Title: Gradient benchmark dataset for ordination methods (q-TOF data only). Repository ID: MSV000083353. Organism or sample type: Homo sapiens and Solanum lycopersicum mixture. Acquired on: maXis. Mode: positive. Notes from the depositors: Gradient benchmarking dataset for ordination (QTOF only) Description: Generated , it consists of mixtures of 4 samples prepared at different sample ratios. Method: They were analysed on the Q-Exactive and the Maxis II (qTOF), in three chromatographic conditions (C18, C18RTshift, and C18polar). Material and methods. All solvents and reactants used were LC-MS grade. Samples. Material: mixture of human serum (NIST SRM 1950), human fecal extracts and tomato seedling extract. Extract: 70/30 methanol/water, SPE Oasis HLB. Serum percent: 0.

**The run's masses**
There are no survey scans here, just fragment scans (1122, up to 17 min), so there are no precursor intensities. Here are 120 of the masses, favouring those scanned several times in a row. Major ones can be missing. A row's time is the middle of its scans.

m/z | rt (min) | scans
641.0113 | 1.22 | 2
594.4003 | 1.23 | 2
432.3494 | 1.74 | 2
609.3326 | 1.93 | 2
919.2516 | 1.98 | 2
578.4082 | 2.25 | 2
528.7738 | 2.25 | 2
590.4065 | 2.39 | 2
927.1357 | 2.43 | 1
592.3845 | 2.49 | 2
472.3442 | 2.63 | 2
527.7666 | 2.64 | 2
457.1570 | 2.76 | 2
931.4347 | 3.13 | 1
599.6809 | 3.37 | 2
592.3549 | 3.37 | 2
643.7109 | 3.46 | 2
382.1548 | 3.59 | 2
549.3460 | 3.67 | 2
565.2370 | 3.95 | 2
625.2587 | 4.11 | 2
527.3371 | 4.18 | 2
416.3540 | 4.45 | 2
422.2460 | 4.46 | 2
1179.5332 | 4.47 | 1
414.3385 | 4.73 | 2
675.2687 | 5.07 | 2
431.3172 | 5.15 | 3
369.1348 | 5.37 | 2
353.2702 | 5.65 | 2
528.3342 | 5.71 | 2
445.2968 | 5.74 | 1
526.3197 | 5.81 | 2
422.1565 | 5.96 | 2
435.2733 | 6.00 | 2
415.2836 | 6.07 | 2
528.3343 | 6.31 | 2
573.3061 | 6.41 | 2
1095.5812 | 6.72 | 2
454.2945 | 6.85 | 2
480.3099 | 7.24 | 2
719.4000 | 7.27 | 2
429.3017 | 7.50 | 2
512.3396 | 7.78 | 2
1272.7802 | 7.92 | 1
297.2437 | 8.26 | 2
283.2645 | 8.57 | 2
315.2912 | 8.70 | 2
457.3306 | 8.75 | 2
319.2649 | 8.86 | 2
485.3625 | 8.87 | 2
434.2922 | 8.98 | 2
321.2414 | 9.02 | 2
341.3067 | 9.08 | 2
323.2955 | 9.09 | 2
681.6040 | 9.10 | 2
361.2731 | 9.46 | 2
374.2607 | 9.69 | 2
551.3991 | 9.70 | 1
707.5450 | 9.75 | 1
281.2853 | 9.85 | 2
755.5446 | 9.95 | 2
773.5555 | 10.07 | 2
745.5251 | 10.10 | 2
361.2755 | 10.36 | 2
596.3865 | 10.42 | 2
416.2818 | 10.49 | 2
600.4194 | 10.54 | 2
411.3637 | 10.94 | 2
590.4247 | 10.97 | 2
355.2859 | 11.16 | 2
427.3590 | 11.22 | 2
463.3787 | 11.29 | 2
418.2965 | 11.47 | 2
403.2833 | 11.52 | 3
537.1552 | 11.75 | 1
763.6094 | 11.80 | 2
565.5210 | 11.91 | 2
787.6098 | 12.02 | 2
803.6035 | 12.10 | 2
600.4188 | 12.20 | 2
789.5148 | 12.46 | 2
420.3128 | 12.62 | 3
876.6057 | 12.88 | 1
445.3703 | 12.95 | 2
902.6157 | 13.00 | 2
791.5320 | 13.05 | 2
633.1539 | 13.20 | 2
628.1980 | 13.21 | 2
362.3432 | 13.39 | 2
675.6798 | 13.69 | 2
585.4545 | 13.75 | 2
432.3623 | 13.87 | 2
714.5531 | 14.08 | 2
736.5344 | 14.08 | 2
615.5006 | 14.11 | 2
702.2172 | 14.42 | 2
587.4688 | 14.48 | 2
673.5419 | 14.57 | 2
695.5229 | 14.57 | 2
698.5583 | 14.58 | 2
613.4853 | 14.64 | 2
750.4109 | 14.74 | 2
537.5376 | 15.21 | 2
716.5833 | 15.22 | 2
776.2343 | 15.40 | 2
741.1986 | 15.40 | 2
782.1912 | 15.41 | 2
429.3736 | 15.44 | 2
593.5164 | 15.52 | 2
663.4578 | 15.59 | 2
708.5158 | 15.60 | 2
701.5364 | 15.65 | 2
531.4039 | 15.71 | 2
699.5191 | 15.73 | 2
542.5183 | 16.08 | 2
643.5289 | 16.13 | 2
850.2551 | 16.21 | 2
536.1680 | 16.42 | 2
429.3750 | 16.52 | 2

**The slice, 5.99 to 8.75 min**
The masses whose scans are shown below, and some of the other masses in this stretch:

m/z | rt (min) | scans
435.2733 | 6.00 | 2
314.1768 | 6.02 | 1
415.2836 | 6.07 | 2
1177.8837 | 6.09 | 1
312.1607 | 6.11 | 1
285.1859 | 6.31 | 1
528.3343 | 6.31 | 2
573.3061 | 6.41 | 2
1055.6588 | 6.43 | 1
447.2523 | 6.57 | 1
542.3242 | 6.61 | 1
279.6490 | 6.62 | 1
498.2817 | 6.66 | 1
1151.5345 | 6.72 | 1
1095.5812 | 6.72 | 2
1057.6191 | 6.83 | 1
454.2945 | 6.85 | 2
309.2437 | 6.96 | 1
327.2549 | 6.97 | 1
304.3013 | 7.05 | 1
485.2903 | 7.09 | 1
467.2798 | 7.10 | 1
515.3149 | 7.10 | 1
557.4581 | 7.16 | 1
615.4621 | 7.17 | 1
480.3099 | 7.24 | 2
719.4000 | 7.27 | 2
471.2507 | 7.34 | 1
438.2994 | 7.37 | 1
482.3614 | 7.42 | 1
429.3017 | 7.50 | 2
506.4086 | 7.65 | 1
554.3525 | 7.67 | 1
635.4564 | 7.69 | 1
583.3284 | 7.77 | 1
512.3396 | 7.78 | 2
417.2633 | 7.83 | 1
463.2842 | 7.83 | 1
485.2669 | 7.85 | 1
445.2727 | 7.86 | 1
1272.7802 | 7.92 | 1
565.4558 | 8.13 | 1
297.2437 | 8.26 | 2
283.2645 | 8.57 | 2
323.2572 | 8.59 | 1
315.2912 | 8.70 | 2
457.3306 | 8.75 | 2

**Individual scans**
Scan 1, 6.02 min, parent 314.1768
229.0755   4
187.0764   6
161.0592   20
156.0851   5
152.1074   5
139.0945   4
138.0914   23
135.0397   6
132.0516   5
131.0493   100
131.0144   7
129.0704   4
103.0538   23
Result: Composition C19H24NO3+; not identified further. Estimated probability 1.00.
Fragment ions:
m/z 187.0764 C12H11O2+
m/z 161.0592 C10H9O2+
m/z 152.1074 C9H14NO+
m/z 138.0914 C8H12NO+
m/z 131.0493 C9H7O+
m/z 129.0704 C10H9+
m/z 103.0538 C8H7+

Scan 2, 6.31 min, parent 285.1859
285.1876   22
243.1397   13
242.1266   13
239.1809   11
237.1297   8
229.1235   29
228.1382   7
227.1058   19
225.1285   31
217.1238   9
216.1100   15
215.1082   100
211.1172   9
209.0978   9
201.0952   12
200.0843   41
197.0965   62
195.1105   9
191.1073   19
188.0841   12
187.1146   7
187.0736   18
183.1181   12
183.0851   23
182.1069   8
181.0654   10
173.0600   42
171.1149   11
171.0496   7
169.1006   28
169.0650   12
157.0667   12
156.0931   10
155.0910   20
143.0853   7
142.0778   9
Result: Composition C19H25O2+; not identified further. Estimated probability 1.00.
Fragment ions:
m/z 285.1876 C19H25O2+ (precursor)
m/z 239.1809 C18H23+ loss of CH2O2
m/z 229.1235 C15H17O2+ loss of C4H8
m/z 227.1058 C15H15O2+ loss of C4H10
m/z 225.1285 C16H17O+ loss of C3H8O
m/z 217.1238 C14H17O2+ loss of C5H8
m/z 200.0843 C13H12O2+•
m/z 197.0965 C14H13O+ loss of C5H12O
m/z 191.1073 C12H15O2+ loss of C7H10
m/z 188.0841 C12H12O2+•
m/z 183.1181 C14H15+
m/z 173.0600 C11H9O2+
m/z 169.1006 C13H13+
m/z 169.0650 C12H9O+
m/z 143.0853 C11H11+

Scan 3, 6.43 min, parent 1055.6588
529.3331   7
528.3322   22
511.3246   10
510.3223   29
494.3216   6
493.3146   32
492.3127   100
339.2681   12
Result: Composition C62H91N2O12+; not identified further. Estimated probability 0.92.
Possible structures for C31H45NO6 [2M+H]+ (probability):
18% CC(CCC(=O)Nc1ccc(O)c(C(=O)O)c1)C1CCC2C3CCC4CC(O)CCC4(C)C3CC(O)C12C (in silico)
6% CC(CCC(=O)Nc1ccc(O)c(C(=O)O)c1)C1CCC2C3C(O)CC4CC(O)CCC4(C)C3CCC12C
76% other
Fragment ions:
m/z 510.3223 C31H44NO5+
m/z 492.3127 C31H42NO4+
m/z 339.2681 C24H35O+

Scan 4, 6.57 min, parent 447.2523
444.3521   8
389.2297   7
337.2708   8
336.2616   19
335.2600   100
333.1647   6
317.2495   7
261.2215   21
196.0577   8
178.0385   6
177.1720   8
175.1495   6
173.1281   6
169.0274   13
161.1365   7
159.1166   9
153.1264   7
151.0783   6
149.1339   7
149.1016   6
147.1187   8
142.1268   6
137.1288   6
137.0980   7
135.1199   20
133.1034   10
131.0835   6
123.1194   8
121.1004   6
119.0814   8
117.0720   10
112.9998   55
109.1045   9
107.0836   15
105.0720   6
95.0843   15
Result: Likely formula C22H39O7P ([M+H]+, ion C22H40O7P+). Estimated probability 0.92. Likely class: Glycerophospholipids. A better scan would help confirm this.
Possible structures for C22H39O7P [M+H]+ (probability):
10% CCC=CCC=CCC=CCCCCCCCC(=O)OCC(O)COP(=O)(O)OC (in silico)
4% CCC=CCC=CCC=CCCCCCCCC(=O)OC(CO)COP(=O)(O)OC (in silico)
86% other
Fragment ions:
m/z 335.2600 C21H35O3+
m/z 317.2495 C21H33O2+
m/z 261.2215 C18H29O+
m/z 159.1166 C12H15+
m/z 121.1004 C9H13+
m/z 112.9998 CH6O4P+

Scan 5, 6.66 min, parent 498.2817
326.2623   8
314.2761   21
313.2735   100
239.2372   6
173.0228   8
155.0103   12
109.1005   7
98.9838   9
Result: Composition C22H45NO9P+; not identified further. Estimated probability 1.00. Likely class: Glycerophospholipids.
Fragment ions:
m/z 313.2735 C19H37O3+
m/z 239.2372 C16H31O+
m/z 155.0103 C3H8O5P+
m/z 109.1005 C8H13+
m/z 98.9838 H4O4P+

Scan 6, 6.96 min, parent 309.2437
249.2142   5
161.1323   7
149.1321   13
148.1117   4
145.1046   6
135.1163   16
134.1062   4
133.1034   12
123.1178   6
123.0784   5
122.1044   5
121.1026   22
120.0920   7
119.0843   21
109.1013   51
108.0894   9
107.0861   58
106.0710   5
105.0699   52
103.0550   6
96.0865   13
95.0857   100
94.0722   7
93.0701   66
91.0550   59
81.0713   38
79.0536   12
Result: Composition C19H33O3+; not identified further. Estimated probability 0.99.
Fragment ions:
m/z 161.1323 C12H17+
m/z 149.1321 C11H17+
m/z 135.1163 C10H15+
m/z 123.1178 C9H15+
m/z 109.1013 C8H13+
m/z 107.0861 C8H11+
m/z 105.0699 C8H9+
m/z 103.0550 C8H7+
m/z 95.0857 C7H11+
m/z 93.0701 C7H9+
m/z 91.0550 C7H7+
m/z 79.0536 C6H7+

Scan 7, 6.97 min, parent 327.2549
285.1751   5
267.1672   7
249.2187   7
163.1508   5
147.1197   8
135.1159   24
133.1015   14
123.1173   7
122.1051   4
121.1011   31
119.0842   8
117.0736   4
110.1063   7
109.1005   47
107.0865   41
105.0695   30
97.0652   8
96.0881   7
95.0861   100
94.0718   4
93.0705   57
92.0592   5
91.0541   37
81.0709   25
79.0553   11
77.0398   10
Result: Likely formula C19H34O4 ([M+H]+, ion C19H35O4+). Estimated probability 0.79.
Fragment ions:
m/z 133.1015 C10H13+
m/z 123.1173 C9H15+
m/z 121.1011 C9H13+
m/z 109.1005 C8H13+
m/z 107.0865 C8H11+
m/z 105.0695 C8H9+
m/z 97.0652 C6H9O+
m/z 95.0861 C7H11+
m/z 93.0705 C7H9+
m/z 91.0541 C7H7+
m/z 81.0709 C6H9+

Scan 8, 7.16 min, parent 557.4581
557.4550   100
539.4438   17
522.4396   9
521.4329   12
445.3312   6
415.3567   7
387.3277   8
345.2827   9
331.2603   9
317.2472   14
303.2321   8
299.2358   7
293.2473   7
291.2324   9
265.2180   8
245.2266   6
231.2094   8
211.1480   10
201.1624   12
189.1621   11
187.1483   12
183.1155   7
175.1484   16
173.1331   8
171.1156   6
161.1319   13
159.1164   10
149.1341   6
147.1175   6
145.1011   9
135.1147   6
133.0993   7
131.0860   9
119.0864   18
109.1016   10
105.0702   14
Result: Best ion formula, uncertain: C36H61O4+. Estimated probability 0.81.
Fragment ions:
m/z 557.4550 C36H61O4+ (precursor)
m/z 539.4438 C36H59O3+ loss of H2O
m/z 445.3312 C28H45O4+
m/z 415.3567 C28H47O2+
m/z 387.3277 C26H43O2+
m/z 317.2472 C21H33O2+
m/z 303.2321 C20H31O2+
m/z 299.2358 C21H31O+
m/z 293.2473 C19H33O2+
m/z 291.2324 C19H31O2+
m/z 265.2180 C17H29O2+
m/z 245.2266 C18H29+
m/z 211.1480 C16H19+
m/z 187.1483 C14H19+
m/z 175.1484 C13H19+
m/z 173.1331 C13H17+
m/z 161.1319 C12H17+
m/z 159.1164 C12H15+
m/z 147.1175 C11H15+
m/z 145.1011 C11H13+
m/z 131.0860 C10H11+
m/z 119.0864 C9H11+
m/z 109.1016 C8H13+
m/z 105.0702 C8H9+

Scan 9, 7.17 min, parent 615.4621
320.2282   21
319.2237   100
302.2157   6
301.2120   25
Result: Composition C36H64NaO6+; not identified further. Estimated probability 0.96. Likely class: Fatty Acyls.
Fragment ions:
m/z 319.2237 C18H32NaO3+

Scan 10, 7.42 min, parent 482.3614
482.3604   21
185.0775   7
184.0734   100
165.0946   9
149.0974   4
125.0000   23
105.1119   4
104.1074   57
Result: A weak lead: LPC O-16:0, C24H52NO6P, [M+H]+. Estimated probability 0.62.
Fragment ions:
m/z 482.3604 C24H53NO6P+ (precursor)
m/z 184.0734 C5H15NO4P+
m/z 125.0000 C2H6O4P+
m/z 104.1074 C5H14NO+

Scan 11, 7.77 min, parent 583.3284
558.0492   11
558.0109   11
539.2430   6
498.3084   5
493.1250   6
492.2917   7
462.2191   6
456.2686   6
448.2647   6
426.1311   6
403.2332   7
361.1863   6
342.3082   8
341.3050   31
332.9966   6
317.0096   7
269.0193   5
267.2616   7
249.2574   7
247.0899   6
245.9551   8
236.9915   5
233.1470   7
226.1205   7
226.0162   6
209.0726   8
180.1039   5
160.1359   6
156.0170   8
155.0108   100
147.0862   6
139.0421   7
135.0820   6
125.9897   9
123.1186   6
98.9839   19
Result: Probably LPI 18:0, C27H53O12P, as [M+H-H2O]+. A better scan would help confirm this. Estimated probability 0.71.
Fragment ions:
m/z 403.2332 C20H35O8+
m/z 361.1863 C17H29O8+
m/z 341.3050 C21H41O3+
m/z 249.2574 C18H33+
m/z 155.0108 C3H8O5P+
m/z 98.9839 H4O4P+

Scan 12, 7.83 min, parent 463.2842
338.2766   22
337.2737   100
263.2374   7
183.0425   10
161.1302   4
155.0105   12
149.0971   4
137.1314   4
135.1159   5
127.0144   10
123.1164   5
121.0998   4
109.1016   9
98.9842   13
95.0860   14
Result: [M+H]+ of C23H43O7P; a weak lead is CCCCCC=CCC=CCCCCCCCC(=O)OCC(O)COP(=O)(O)OCC or something close to it. Estimated probability 0.52.
Possible structures for C23H43O7P [M+H]+ (probability):
24% CCCCCC=CCC=CCCCCCCCC(=O)OCC(O)COP(=O)(O)OCC
5% CCCCCC=CCC=CCCCCCCCC(=O)OC(CO)COP(=O)(O)OCC (in silico)
71% other
Fragment ions:
m/z 337.2737 C21H37O3+
m/z 263.2374 C18H31O+
m/z 183.0425 C5H12O5P+
m/z 155.0105 C3H8O5P+
m/z 149.0971 C10H13O+
m/z 123.1164 C9H15+
m/z 109.1016 C8H13+
m/z 98.9842 H4O4P+
m/z 95.0860 C7H11+

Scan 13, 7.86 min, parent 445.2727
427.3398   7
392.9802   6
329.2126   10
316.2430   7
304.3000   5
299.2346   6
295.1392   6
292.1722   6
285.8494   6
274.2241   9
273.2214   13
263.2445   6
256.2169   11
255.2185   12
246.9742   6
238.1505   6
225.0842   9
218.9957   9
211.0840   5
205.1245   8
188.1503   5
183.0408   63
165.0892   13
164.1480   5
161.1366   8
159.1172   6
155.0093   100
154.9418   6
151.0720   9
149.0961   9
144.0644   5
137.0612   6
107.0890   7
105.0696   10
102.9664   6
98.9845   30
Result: Comes out with scan 12, and the two masses fit one molecule, C23H43O7P, as [M+H]+ there and [M+H-H2O]+ here. The ion is then C23H42O6P+.

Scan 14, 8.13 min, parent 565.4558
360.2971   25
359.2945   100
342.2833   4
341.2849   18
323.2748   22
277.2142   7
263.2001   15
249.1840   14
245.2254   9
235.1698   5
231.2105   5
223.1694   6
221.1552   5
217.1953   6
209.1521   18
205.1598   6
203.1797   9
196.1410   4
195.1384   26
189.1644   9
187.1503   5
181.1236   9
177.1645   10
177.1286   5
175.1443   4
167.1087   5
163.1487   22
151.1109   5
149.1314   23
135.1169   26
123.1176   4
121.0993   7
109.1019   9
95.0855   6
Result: Small ions: 163.1487 C12H19+, 135.1169 C10H15+, 109.1019 C8H13+, 95.0855 C7H11+. No formula scored well. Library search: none.

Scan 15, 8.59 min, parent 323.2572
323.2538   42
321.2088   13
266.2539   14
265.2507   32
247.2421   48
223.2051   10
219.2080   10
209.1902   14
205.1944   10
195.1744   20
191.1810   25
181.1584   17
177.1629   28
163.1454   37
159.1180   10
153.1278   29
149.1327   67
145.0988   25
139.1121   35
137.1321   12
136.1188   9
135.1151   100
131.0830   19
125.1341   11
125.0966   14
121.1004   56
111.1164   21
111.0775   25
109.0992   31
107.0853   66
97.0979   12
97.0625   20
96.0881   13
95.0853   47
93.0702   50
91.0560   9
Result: Best ion formula, uncertain: C18H36NaO3+. Estimated probability 0.75.
Possible structures for C18H36O3 [M+Na]+ (probability):
24% 18-hydroxyoctadecanoic acid, O=C(O)CCCCCCCCCCCCCCCCCO
11% 10(S)-Hydroxyoctadecanoic acid, CCCCCCCCC(O)CCCCCCCCC(=O)O
4% 9-hydroxy-octadecanoate, CCCCCCCCCC(O)CCCCCCCC(=O)O
4% 11-Hydroxystearic acid, CCCCCCCC(O)CCCCCCCCCC(=O)O
57% other
Fragment ions:
m/z 323.2538 C18H36NaO3+ (precursor)
m/z 265.2507 C16H34NaO+ loss of C2H2O2
m/z 247.2421 C18H31+
m/z 223.2051 C15H27O+
m/z 209.1902 C14H25O+
m/z 205.1944 C15H25+
m/z 195.1744 C13H23O+
m/z 181.1584 C12H21O+
m/z 153.1278 C10H17O+
m/z 149.1327 C11H17+
m/z 139.1121 C9H15O+
m/z 137.1321 C10H17+
m/z 125.0966 C8H13O+
m/z 121.1004 C9H13+
m/z 111.1164 C8H15+
m/z 111.0775 C5H12NaO+
m/z 107.0853 C8H11+
m/z 97.0625 C4H10NaO+
m/z 95.0853 C7H11+
m/z 93.0702 C7H9+

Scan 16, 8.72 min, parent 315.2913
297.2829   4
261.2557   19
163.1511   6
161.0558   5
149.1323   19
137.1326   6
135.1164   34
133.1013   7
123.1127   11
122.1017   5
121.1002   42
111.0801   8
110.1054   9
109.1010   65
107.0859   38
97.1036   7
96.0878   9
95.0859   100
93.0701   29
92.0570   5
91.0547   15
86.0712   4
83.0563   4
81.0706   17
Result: Likely formula C19H38O3 ([M+H]+, ion C19H39O3+). Estimated probability 0.92.
Fragment ions:
m/z 149.1323 C11H17+
m/z 137.1326 C10H17+
m/z 135.1164 C10H15+
m/z 133.1013 C10H13+
m/z 111.0801 C7H11O+
m/z 109.1010 C8H13+
m/z 107.0859 C8H11+
m/z 95.0859 C7H11+
m/z 93.0701 C7H9+
m/z 91.0547 C7H7+
m/z 81.0706 C6H9+

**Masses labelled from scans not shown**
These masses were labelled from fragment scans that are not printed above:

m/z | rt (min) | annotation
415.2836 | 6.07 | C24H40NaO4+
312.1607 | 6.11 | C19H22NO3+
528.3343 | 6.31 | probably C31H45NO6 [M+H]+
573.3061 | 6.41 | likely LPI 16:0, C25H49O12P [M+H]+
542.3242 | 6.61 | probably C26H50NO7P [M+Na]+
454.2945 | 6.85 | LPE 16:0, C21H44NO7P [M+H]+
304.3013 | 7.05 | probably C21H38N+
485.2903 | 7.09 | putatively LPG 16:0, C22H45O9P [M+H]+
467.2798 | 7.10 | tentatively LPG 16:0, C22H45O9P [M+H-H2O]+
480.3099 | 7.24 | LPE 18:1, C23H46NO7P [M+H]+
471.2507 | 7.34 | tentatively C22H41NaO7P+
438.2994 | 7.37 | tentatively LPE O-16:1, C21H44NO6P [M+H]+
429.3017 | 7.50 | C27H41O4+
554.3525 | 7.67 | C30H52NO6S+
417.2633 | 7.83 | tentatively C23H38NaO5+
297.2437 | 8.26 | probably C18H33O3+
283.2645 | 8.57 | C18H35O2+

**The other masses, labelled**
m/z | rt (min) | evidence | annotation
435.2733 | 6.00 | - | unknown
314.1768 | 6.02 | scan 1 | C19H24NO3+
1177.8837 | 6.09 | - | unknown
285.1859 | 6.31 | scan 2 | C19H25O2+
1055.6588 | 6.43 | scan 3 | C62H91N2O12+
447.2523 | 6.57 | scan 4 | probably C22H39O7P [M+H]+
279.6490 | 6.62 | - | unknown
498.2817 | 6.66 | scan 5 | C22H45NO9P+
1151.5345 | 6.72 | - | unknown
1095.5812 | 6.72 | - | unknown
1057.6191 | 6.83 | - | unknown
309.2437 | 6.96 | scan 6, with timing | probably [M+H-H2O]+ of the molecule that gives 327.2549 (C19H34O4)
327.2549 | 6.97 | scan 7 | probably C19H34O4 [M+H]+
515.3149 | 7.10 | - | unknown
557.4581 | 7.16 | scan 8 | tentatively C36H61O4+
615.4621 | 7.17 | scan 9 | C36H64NaO6+
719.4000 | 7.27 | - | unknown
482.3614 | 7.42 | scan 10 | tentatively LPC O-16:0, C24H52NO6P [M+H]+
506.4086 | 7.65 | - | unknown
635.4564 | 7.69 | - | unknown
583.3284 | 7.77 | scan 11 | likely LPI 18:0, C27H53O12P [M+H-H2O]+
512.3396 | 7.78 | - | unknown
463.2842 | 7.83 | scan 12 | tentatively CCCCCC=CCC=CCCCCCCCC(=O)OCC(O)COP(=O)(O)OCC or an isomer, C23H43O7P [M+H]+
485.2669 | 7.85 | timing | probably [M+Na]+ of the molecule that gives 463.2842 (tentatively CCCCCC=CCC=CCCCCCCCC(=O)OCC(O)COP(=O)(O)OCC or an isomer)
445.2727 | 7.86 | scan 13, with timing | probably [M+H-H2O]+ of the molecule that gives 463.2842 (tentatively CCCCCC=CCC=CCCCCCCCC(=O)OCC(O)COP(=O)(O)OCC or an isomer)
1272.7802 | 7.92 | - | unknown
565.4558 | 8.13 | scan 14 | unknown
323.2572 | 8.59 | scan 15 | tentatively C18H36NaO3+
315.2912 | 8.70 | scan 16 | probably C19H38O3 [M+H]+
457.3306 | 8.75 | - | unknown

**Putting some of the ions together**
- At 6.97 min, 2 masses probably come from one molecule, C19H34O4: 327.2549 [M+H]+ and 309.2437 [M+H-H2O]+.
- At 7.83 min, 3 masses probably come from one molecule, tentatively CCCCCC=CCC=CCCCCCCCC(=O)OCC(O)COP(=O)(O)OCC or an isomer (C23H43O7P): 463.2842 [M+H]+, 485.2669 [M+Na]+ and 445.2727 [M+H-H2O]+.